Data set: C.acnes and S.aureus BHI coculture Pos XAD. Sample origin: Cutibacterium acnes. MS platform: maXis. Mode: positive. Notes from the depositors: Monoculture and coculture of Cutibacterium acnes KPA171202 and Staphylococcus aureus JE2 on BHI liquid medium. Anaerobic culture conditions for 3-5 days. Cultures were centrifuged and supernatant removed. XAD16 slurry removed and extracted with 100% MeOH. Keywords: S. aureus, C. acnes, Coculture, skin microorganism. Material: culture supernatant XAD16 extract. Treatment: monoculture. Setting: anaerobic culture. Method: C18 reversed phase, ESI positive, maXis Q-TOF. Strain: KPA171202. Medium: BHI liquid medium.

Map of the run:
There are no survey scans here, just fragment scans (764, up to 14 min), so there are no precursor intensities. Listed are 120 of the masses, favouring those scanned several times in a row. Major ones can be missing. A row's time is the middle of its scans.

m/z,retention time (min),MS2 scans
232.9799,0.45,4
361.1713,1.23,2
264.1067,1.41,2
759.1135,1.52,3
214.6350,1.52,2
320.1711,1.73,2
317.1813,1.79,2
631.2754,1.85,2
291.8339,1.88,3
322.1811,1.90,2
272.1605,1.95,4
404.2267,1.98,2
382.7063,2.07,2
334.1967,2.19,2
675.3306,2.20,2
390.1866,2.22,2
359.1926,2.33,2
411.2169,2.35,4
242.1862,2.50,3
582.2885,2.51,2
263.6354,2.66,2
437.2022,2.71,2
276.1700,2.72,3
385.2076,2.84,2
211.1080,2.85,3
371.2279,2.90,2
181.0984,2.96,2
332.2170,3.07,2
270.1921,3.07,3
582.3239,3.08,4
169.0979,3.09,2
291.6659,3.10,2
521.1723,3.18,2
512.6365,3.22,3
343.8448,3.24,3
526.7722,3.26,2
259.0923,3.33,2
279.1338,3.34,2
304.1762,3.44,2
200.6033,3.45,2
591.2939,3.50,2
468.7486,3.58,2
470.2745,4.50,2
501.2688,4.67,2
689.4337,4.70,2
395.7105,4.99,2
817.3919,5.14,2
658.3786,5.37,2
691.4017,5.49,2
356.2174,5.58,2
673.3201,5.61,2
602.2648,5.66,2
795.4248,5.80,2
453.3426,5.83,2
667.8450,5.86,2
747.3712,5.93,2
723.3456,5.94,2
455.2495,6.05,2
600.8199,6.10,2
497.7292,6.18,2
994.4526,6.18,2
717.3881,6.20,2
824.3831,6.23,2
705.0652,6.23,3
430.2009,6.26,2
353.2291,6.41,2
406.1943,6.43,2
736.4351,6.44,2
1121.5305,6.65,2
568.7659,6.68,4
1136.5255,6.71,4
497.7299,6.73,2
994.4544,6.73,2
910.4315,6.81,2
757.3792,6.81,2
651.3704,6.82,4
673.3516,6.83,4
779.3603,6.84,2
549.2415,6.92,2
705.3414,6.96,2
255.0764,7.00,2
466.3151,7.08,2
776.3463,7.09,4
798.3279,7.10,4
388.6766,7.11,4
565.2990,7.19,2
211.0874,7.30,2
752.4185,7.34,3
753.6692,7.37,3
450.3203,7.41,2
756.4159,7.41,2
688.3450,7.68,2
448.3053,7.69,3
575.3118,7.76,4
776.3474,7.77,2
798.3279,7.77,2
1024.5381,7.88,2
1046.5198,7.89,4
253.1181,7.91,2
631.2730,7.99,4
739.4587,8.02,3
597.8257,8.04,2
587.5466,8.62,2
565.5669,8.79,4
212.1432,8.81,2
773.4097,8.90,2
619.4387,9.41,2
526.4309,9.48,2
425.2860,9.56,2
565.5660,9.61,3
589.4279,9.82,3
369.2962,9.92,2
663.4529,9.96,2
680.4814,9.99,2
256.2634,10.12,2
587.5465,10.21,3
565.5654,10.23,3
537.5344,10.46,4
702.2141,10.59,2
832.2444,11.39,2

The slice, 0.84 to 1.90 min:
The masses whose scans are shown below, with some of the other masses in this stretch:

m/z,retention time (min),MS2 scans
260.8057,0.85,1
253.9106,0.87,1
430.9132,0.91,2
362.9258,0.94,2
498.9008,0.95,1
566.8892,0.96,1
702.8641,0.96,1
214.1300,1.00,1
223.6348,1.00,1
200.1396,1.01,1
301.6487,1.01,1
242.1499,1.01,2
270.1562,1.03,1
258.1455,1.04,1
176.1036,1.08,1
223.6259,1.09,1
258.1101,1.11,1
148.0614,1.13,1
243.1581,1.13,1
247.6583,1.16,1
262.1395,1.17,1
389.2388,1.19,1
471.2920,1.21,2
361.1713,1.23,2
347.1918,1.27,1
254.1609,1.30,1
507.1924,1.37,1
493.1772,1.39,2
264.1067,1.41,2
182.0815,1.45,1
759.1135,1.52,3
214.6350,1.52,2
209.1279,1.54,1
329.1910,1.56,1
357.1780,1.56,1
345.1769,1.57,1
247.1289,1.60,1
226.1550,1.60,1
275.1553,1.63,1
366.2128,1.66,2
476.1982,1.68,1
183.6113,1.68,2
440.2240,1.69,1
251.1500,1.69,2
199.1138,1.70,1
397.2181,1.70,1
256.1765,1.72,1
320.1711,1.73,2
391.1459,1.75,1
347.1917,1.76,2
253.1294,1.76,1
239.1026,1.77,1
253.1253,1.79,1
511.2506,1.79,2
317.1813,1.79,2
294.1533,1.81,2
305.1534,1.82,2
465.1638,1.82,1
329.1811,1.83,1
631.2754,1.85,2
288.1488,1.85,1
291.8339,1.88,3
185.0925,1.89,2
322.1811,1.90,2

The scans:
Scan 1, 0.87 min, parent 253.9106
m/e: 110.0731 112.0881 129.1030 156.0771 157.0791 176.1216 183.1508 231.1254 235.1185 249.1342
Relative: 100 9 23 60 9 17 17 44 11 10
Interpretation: No annotation.

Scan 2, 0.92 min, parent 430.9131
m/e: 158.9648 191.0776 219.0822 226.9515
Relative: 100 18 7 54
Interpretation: Reads as salt cluster ion. (p = 0.95)

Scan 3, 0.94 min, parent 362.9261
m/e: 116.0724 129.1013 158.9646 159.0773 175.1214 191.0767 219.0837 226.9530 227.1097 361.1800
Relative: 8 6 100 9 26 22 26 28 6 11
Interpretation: Reads as salt cluster ion. A better scan would help confirm this. (p = 0.94)

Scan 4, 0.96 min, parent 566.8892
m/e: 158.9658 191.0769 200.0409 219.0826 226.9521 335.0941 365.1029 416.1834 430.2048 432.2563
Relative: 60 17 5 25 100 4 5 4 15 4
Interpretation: Reads as salt cluster ion. A better scan would help confirm this. (p = 0.68)

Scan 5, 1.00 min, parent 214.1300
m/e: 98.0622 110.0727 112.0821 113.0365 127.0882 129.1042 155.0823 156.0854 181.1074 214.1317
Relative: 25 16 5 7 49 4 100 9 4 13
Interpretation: Best ion formula, uncertain: C8H16N5O2+. This spectrum alone may not be enough to confirm it. (p = 0.54).
Peak assignments:
  110.0727: C5H8N3+
  127.0882: C6H11N2O+ (C2H5N3O lost)
  155.0823: C7H11N2O2+ (CH5N3 lost)
  214.1317: precursor
Ranked candidates for C8H15N5O2 [M+H]+:
  0.21 2-[3-[(2S)-3,6-dioxopiperazin-2-yl]propyl]guanidine, NC(N)=NCCCC1NC(=O)CNC1=O
  0.79 not listed

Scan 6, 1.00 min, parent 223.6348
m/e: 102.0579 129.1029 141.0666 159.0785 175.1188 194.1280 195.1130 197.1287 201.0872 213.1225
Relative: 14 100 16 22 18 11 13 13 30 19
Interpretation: No annotation.

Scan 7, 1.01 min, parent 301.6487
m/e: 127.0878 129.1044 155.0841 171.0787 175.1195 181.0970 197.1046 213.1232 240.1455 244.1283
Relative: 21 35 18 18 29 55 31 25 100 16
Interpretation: Not annotated.

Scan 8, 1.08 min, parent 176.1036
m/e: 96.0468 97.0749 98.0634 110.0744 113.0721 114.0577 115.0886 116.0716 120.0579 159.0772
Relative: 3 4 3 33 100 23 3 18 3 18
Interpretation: Fragments with one fitting formula: 159.0772 C6H11N2O3+, 116.0716 C5H10NO2+, 113.0721 C5H9N2O+.

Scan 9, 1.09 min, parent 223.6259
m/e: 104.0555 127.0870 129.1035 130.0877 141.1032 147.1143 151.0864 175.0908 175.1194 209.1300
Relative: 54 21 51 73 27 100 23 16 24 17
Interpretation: Unknown.

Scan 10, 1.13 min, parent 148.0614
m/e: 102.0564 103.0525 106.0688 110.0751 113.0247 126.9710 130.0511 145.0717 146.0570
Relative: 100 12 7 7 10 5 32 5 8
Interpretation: Neutral losses: H2O to 130.0511, H2O + NH3 to 113.0247, CH2O2 to 102.0564. Fragments with one fitting formula: 130.0511 C5H8NO3+, 102.0564 C4H8NO2+.

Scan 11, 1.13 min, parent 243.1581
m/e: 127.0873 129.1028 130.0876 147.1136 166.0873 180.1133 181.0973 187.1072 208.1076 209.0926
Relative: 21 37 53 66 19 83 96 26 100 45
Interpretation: Unknown.

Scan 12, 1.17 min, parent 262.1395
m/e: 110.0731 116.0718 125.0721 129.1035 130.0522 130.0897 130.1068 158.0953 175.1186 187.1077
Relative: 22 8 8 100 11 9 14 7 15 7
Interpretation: Fragments with one fitting formula: 129.1035 C6H13N2O+, 125.0721 C6H9N2O+, 116.0718 C5H10NO2+.

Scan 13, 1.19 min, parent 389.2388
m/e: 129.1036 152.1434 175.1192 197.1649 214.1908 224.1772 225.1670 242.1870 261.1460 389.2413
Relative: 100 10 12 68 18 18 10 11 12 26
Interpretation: Likely formula C17H32N4O6 ([M+H]+, ion C17H33N4O6+). (p = 0.97). Likely class: Polypeptides.
Peak assignments:
  129.1036: C6H13N2O+
  175.1192: C6H15N4O2+
  224.1772: C12H22N3O+
  242.1870: C12H24N3O2+
  261.1460: C11H21N2O5+
  389.2413: precursor
Ranked candidates for C17H32N4O6 [M+H]+:
  0.08 Lys-Leu-Glu, CC(C)CC(NC(=O)C(N)CCCCN)C(=O)NC(CCC(=O)O)C(=O)O
  0.06 Lys-Ile-Glu, CCC(C)C(NC(=O)C(N)CCCCN)C(=O)NC(CCC(=O)O)C(=O)O
  0.86 not listed

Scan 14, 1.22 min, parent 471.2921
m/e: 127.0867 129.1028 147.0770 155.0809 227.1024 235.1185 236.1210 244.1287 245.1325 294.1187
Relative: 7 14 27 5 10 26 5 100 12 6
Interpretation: Likely formula C21H38N6O6 ([M+H]+, ion C21H39N6O6+). (p = 0.96).
Peak assignments:
  127.0867: C6H11N2O+
  129.1028: C6H13N2O+
  147.0770: C5H11N2O3+
  235.1185: C10H19O6+
  244.1287: C8H16N6O3+•
Ranked candidates for C21H38N6O6 [M+H]+:
  0.17 CC(C)C(NC(=O)C(N)CCCCN)C(=O)N1CCCC1C(=O)NC(CCC(N)=O)C(=O)O (in silico)
  0.83 not listed

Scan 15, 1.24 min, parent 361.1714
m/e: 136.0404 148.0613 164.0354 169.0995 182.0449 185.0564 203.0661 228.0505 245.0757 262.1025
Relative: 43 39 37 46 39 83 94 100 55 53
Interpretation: Likely formula C14H24N4O7 ([M+H]+, ion C14H25N4O7+). (p = 0.97).
Peak assignments:
  136.0404: C7H6NO2+
  148.0613: C5H10NO4+
  164.0354: C8H6NO3+
  185.0564: C7H9N2O4+
Ranked candidates for C14H24N4O7 [M+H]+:
  0.47 Val-Asn-Glu, CC(C)C(N)C(=O)NC(CC(N)=O)C(=O)NC(CCC(=O)O)C(=O)O
  0.53 not listed

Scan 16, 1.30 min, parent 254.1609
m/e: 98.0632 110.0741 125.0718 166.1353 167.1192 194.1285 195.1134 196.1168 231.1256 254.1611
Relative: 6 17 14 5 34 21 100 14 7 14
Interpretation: Tentatively Verpacamide A, NC(N)=NCCCC1NC(=O)C2CCCN2C1=O or a related isomer (C11H19N5O2, [M+H]+). (p = 0.65). Likely class: Carboxylic acids and derivatives.
Peak assignments:
  125.0718: C6H9N2O+
  166.1353: C9H16N3+ (C2H4N2O2 lost)
  167.1192: C9H15N2O+ (C2H5N3O lost)
  195.1134: C10H15N2O2+ (CH5N3 lost)
  254.1611: precursor

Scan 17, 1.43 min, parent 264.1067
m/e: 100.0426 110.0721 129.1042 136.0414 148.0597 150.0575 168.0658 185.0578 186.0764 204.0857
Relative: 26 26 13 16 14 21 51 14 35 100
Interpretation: Ion formula C10H18NO7+; adduct and structure open. A better scan would help confirm this.

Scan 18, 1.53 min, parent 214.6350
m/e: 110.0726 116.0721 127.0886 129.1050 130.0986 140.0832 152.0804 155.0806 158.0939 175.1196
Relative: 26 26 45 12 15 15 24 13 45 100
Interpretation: No annotation.

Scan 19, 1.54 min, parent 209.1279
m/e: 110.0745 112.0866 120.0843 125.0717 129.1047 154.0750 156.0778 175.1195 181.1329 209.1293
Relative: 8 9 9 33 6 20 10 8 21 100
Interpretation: Best ion formula, uncertain: C11H17N2O2+.

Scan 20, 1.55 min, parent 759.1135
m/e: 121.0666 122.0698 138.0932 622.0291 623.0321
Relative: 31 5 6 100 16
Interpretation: Fragments with one fitting formula: 138.0932 C8H12NO+, 121.0666 C8H9O+.

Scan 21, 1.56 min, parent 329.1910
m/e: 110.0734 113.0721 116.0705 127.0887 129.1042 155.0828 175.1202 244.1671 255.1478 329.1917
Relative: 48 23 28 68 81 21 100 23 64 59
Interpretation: Fragments with one fitting formula: 116.0705 C5H10NO2+, 113.0721 C5H9N2O+.

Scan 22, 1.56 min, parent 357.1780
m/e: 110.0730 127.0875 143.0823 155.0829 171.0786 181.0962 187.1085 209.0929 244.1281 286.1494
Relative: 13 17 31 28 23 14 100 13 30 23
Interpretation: Fragments with one fitting formula: 143.0823 C6H11N2O2+.

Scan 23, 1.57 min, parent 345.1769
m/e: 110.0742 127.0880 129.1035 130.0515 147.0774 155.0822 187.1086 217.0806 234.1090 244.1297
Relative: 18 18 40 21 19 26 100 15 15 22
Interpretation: Best ion formula, uncertain: C14H25N4O6+. A better scan would help confirm this. (p = 0.73).
Peak assignments:
  127.0880: C6H11N2O+
  129.1035: C6H13N2O+
  130.0515: C5H8NO3+
  147.0774: C5H11N2O3+
  155.0822: C7H11N2O2+
  187.1086: C8H15N2O3+
  234.1090: C8H16N3O5+
  244.1297: C10H18N3O4+

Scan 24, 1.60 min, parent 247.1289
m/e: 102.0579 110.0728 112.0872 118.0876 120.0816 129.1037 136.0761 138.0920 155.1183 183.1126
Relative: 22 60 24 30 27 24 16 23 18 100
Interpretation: Likely formula C10H18N2O5 ([M+H]+, ion C10H19N2O5+). (p = 0.93).
Peak assignments:
  118.0876: C5H12NO2+
  120.0816: C8H10N+
  129.1037: C6H13N2O+
  136.0761: C8H10NO+
  138.0920: C8H12NO+
  155.1183: C8H15N2O+ (C2H4O4 lost)
Ranked candidates for C10H18N2O5 [M+H]+:
  0.19 H-glu-val-oh, CC(C)C(NC(=O)C(N)CCC(=O)O)C(=O)O
  0.03 gamma-glutamylvaline, CC(C)C(NC(=O)CCC(N)C(=O)O)C(=O)O
  0.78 not listed

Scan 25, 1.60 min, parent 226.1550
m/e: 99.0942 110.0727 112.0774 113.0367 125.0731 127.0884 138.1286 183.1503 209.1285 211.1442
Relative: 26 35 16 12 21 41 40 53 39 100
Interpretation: Best ion formula, uncertain: C11H20N3O2+.

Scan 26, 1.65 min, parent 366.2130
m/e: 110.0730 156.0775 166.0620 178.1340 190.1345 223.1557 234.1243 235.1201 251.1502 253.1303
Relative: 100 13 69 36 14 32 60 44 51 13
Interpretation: Likely formula C17H27N5O4 ([M+H]+, ion C17H28N5O4+). (p = 0.99).
Peak assignments:
  156.0775: C6H10N3O2+
  166.0620: C7H8N3O2+
  178.1340: C10H16N3+
  190.1345: C11H16N3+
  223.1557: C11H19N4O+
  234.1243: C12H16N3O2+
  235.1201: C11H15N4O2+
  253.1303: C11H17N4O3+
Ranked candidates for C17H27N5O4 [M+H]+:
  0.47 CC(C)CC(N)C(=O)NC(Cc1cnc[nH]1)C(=O)N1CCCC1C(=O)O
  0.11 CCC(C)C(N)C(=O)NC(Cc1cnc[nH]1)C(=O)N1CCCC1C(=O)O
  0.42 not listed

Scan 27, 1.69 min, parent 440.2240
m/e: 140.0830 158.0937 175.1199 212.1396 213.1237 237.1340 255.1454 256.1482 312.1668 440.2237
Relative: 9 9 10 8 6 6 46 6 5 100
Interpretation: No annotation.

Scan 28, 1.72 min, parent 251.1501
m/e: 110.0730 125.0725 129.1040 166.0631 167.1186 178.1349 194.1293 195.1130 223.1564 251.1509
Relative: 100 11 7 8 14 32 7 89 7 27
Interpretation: Ion formula C12H19N4O2+; adduct and structure open. (p = 0.97).
Peak assignments:
  110.0730: C5H8N3+
  125.0725: C6H9N2O+
  129.1040: C6H13N2O+
  166.0631: C7H8N3O2+ (C5H11N lost)
  167.1186: C9H15N2O+ (C3H4N2O lost)
  178.1349: C10H16N3+ (C2H3NO2 lost)
  194.1293: C10H16N3O+ (C2H3NO lost)
  195.1130: C10H15N2O2+ (C2H4N2 lost)
  223.1564: C11H19N4O+ (CO lost)
  251.1509: precursor

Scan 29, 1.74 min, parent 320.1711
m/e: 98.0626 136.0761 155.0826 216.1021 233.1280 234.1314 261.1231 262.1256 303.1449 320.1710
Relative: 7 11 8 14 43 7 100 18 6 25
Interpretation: Tentatively N=C(N)NCCCC1NC(=O)C(Cc2ccc(O)cc2)NC1=O or a related isomer (C15H21N5O3, [M+H]+). (p = 0.66).
Peak assignments:
  136.0761: C8H10NO+
  155.0826: C7H11N2O2+
  233.1280: C11H15N5O+•
  261.1231: C12H15N5O2+•
  320.1710: precursor

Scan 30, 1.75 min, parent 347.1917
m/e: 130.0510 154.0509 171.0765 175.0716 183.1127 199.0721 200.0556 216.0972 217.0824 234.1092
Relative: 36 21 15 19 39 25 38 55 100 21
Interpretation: Likely formula C14H26N4O6 ([M+H]+, ion C14H27N4O6+). (p = 1.00).
Peak assignments:
  130.0510: C5H8NO3+
  154.0509: C7H8NO3+
  175.0716: C6H11N2O4+
  199.0721: C8H11N2O4+
  217.0824: C8H13N2O5+
  234.1092: C8H16N3O5+
Ranked candidates for C14H26N4O6 [M+H]+:
  0.10 Ile-Asn-Thr, CCC(C)C(N)C(=O)NC(CC(N)=O)C(=O)NC(C(=O)O)C(C)O
  0.08 Leu-Asn-Thr, CC(C)CC(N)C(=O)NC(CC(N)=O)C(=O)NC(C(=O)O)C(C)O
  0.82 not listed

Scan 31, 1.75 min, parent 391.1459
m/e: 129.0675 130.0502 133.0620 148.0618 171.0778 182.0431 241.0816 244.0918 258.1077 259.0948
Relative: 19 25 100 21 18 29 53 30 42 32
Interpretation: Tentatively Glu-Glu-Asn, NC(=O)CC(NC(=O)C(CCC(=O)O)NC(=O)C(N)CCC(=O)O)C(=O)O or a related isomer (C14H22N4O9, [M+H]+). (p = 0.51).
Peak assignments:
  129.0675: C5H9N2O2+
  130.0502: C5H8NO3+
  133.0620: C4H9N2O3+
  148.0618: C5H10NO4+
  171.0778: C7H11N2O3+
  259.0948: C10H15N2O6+

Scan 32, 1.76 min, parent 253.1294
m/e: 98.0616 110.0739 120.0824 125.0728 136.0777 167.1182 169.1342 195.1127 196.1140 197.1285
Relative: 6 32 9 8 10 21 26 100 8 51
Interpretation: Best ion formula, uncertain: C11H17N4O3+.

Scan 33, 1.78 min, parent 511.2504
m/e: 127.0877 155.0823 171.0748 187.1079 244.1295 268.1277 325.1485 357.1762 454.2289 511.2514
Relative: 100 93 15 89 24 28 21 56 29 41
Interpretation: Tentatively CC(NC(=O)C1CCCN1C(=O)CNC(=O)C1CC(O)CN1C(=O)C1CCCN1C(=O)CN)C(=O)O or a related isomer (C22H34N6O8, [M+H]+). (p = 0.57). Likely class: Polypeptides.
Peak assignments:
  127.0877: C6H11N2O+
  155.0823: C7H11N2O2+
  268.1277: C7H18N5O6+
  325.1485: C9H21N6O7+
  357.1762: C10H25N6O8+
  511.2514: precursor

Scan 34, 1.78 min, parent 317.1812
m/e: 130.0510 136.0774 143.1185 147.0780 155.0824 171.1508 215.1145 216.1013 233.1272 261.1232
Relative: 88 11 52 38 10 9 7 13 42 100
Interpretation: Likely formula C13H24N4O5 ([M+H]+, ion C13H25N4O5+). (p = 0.77).
Peak assignments:
  130.0510: C5H8NO3+
  136.0774: C8H10NO+
  143.1185: C7H15N2O+
  147.0780: C5H11N2O3+
  155.0824: C7H11N2O2+
  171.1508: C9H19N2O+
  215.1145: C8H15N4O3+

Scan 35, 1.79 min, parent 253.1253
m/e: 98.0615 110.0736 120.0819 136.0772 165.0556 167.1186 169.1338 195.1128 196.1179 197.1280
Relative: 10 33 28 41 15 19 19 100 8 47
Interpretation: No confident match or formula.

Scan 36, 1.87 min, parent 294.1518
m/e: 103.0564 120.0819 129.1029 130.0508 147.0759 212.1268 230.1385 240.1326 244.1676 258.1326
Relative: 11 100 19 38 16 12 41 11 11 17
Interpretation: Neutral losses: 2 H2O to 258.1326, CH2O2 + H2O to 230.1385. Fragments with one fitting formula: 120.0819 C8H10N+. Possible markers: 120.0819 (phenylalanine immonium).

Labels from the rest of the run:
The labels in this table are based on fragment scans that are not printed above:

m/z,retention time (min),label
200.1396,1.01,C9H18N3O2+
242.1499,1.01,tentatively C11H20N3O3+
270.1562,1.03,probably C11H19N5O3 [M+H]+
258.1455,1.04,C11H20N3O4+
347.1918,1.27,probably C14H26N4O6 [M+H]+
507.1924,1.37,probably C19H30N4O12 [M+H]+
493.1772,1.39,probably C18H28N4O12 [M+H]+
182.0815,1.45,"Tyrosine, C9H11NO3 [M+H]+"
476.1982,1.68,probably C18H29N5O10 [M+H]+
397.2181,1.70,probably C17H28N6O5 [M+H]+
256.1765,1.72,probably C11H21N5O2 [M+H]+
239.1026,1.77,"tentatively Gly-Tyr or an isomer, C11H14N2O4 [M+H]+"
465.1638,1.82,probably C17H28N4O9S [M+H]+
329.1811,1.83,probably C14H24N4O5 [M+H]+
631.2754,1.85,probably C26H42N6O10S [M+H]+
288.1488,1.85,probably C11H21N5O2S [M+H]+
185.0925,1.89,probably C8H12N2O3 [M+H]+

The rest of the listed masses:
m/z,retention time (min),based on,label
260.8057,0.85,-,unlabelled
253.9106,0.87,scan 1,unlabelled
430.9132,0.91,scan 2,probably a salt cluster ion
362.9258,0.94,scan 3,probably a salt cluster ion
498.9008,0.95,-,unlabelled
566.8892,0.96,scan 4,probably a salt cluster ion
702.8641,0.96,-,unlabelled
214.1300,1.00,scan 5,tentatively C8H16N5O2+
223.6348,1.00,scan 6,unlabelled
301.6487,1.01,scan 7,unlabelled
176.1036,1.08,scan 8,unlabelled
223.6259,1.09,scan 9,unlabelled
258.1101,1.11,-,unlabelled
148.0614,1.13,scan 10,unlabelled
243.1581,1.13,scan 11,unlabelled
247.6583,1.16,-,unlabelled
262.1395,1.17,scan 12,unlabelled
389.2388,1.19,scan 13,probably C17H32N4O6 [M+H]+
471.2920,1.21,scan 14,probably C21H38N6O6 [M+H]+
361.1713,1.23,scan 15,probably C14H24N4O7 [M+H]+
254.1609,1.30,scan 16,"tentatively Verpacamide A or an isomer, C11H19N5O2 [M+H]+"
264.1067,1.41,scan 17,probably C10H18NO7+
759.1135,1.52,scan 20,unlabelled
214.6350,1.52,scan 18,unlabelled
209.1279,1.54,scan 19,tentatively C11H17N2O2+
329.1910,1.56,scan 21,unlabelled
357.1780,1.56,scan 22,unlabelled
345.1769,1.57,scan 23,tentatively C14H25N4O6+
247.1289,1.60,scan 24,probably C10H18N2O5 [M+H]+
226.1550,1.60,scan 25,tentatively C11H20N3O2+
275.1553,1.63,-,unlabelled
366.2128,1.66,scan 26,probably C17H27N5O4 [M+H]+
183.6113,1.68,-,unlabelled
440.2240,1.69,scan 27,unlabelled
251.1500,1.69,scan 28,C12H19N4O2+
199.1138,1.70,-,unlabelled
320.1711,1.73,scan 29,"tentatively N=C(N)NCCCC1NC(=O)C(Cc2ccc(O)cc2)NC1=O or an isomer, C15H21N5O3 [M+H]+"
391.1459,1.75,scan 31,"tentatively Glu-Glu-Asn or an isomer, C14H22N4O9 [M+H]+"
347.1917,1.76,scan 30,probably C14H26N4O6 [M+H]+
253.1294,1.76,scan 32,tentatively C11H17N4O3+
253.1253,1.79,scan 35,unlabelled
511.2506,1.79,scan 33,"tentatively CC(NC(=O)C1CCCN1C(=O)CNC(=O)C1CC(O)CN1C(=O)C1CCCN1C(=O)CN)C(=O)O or an isomer, C22H34N6O8 [M+H]+"
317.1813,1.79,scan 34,probably C13H24N4O5 [M+H]+
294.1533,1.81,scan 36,unlabelled
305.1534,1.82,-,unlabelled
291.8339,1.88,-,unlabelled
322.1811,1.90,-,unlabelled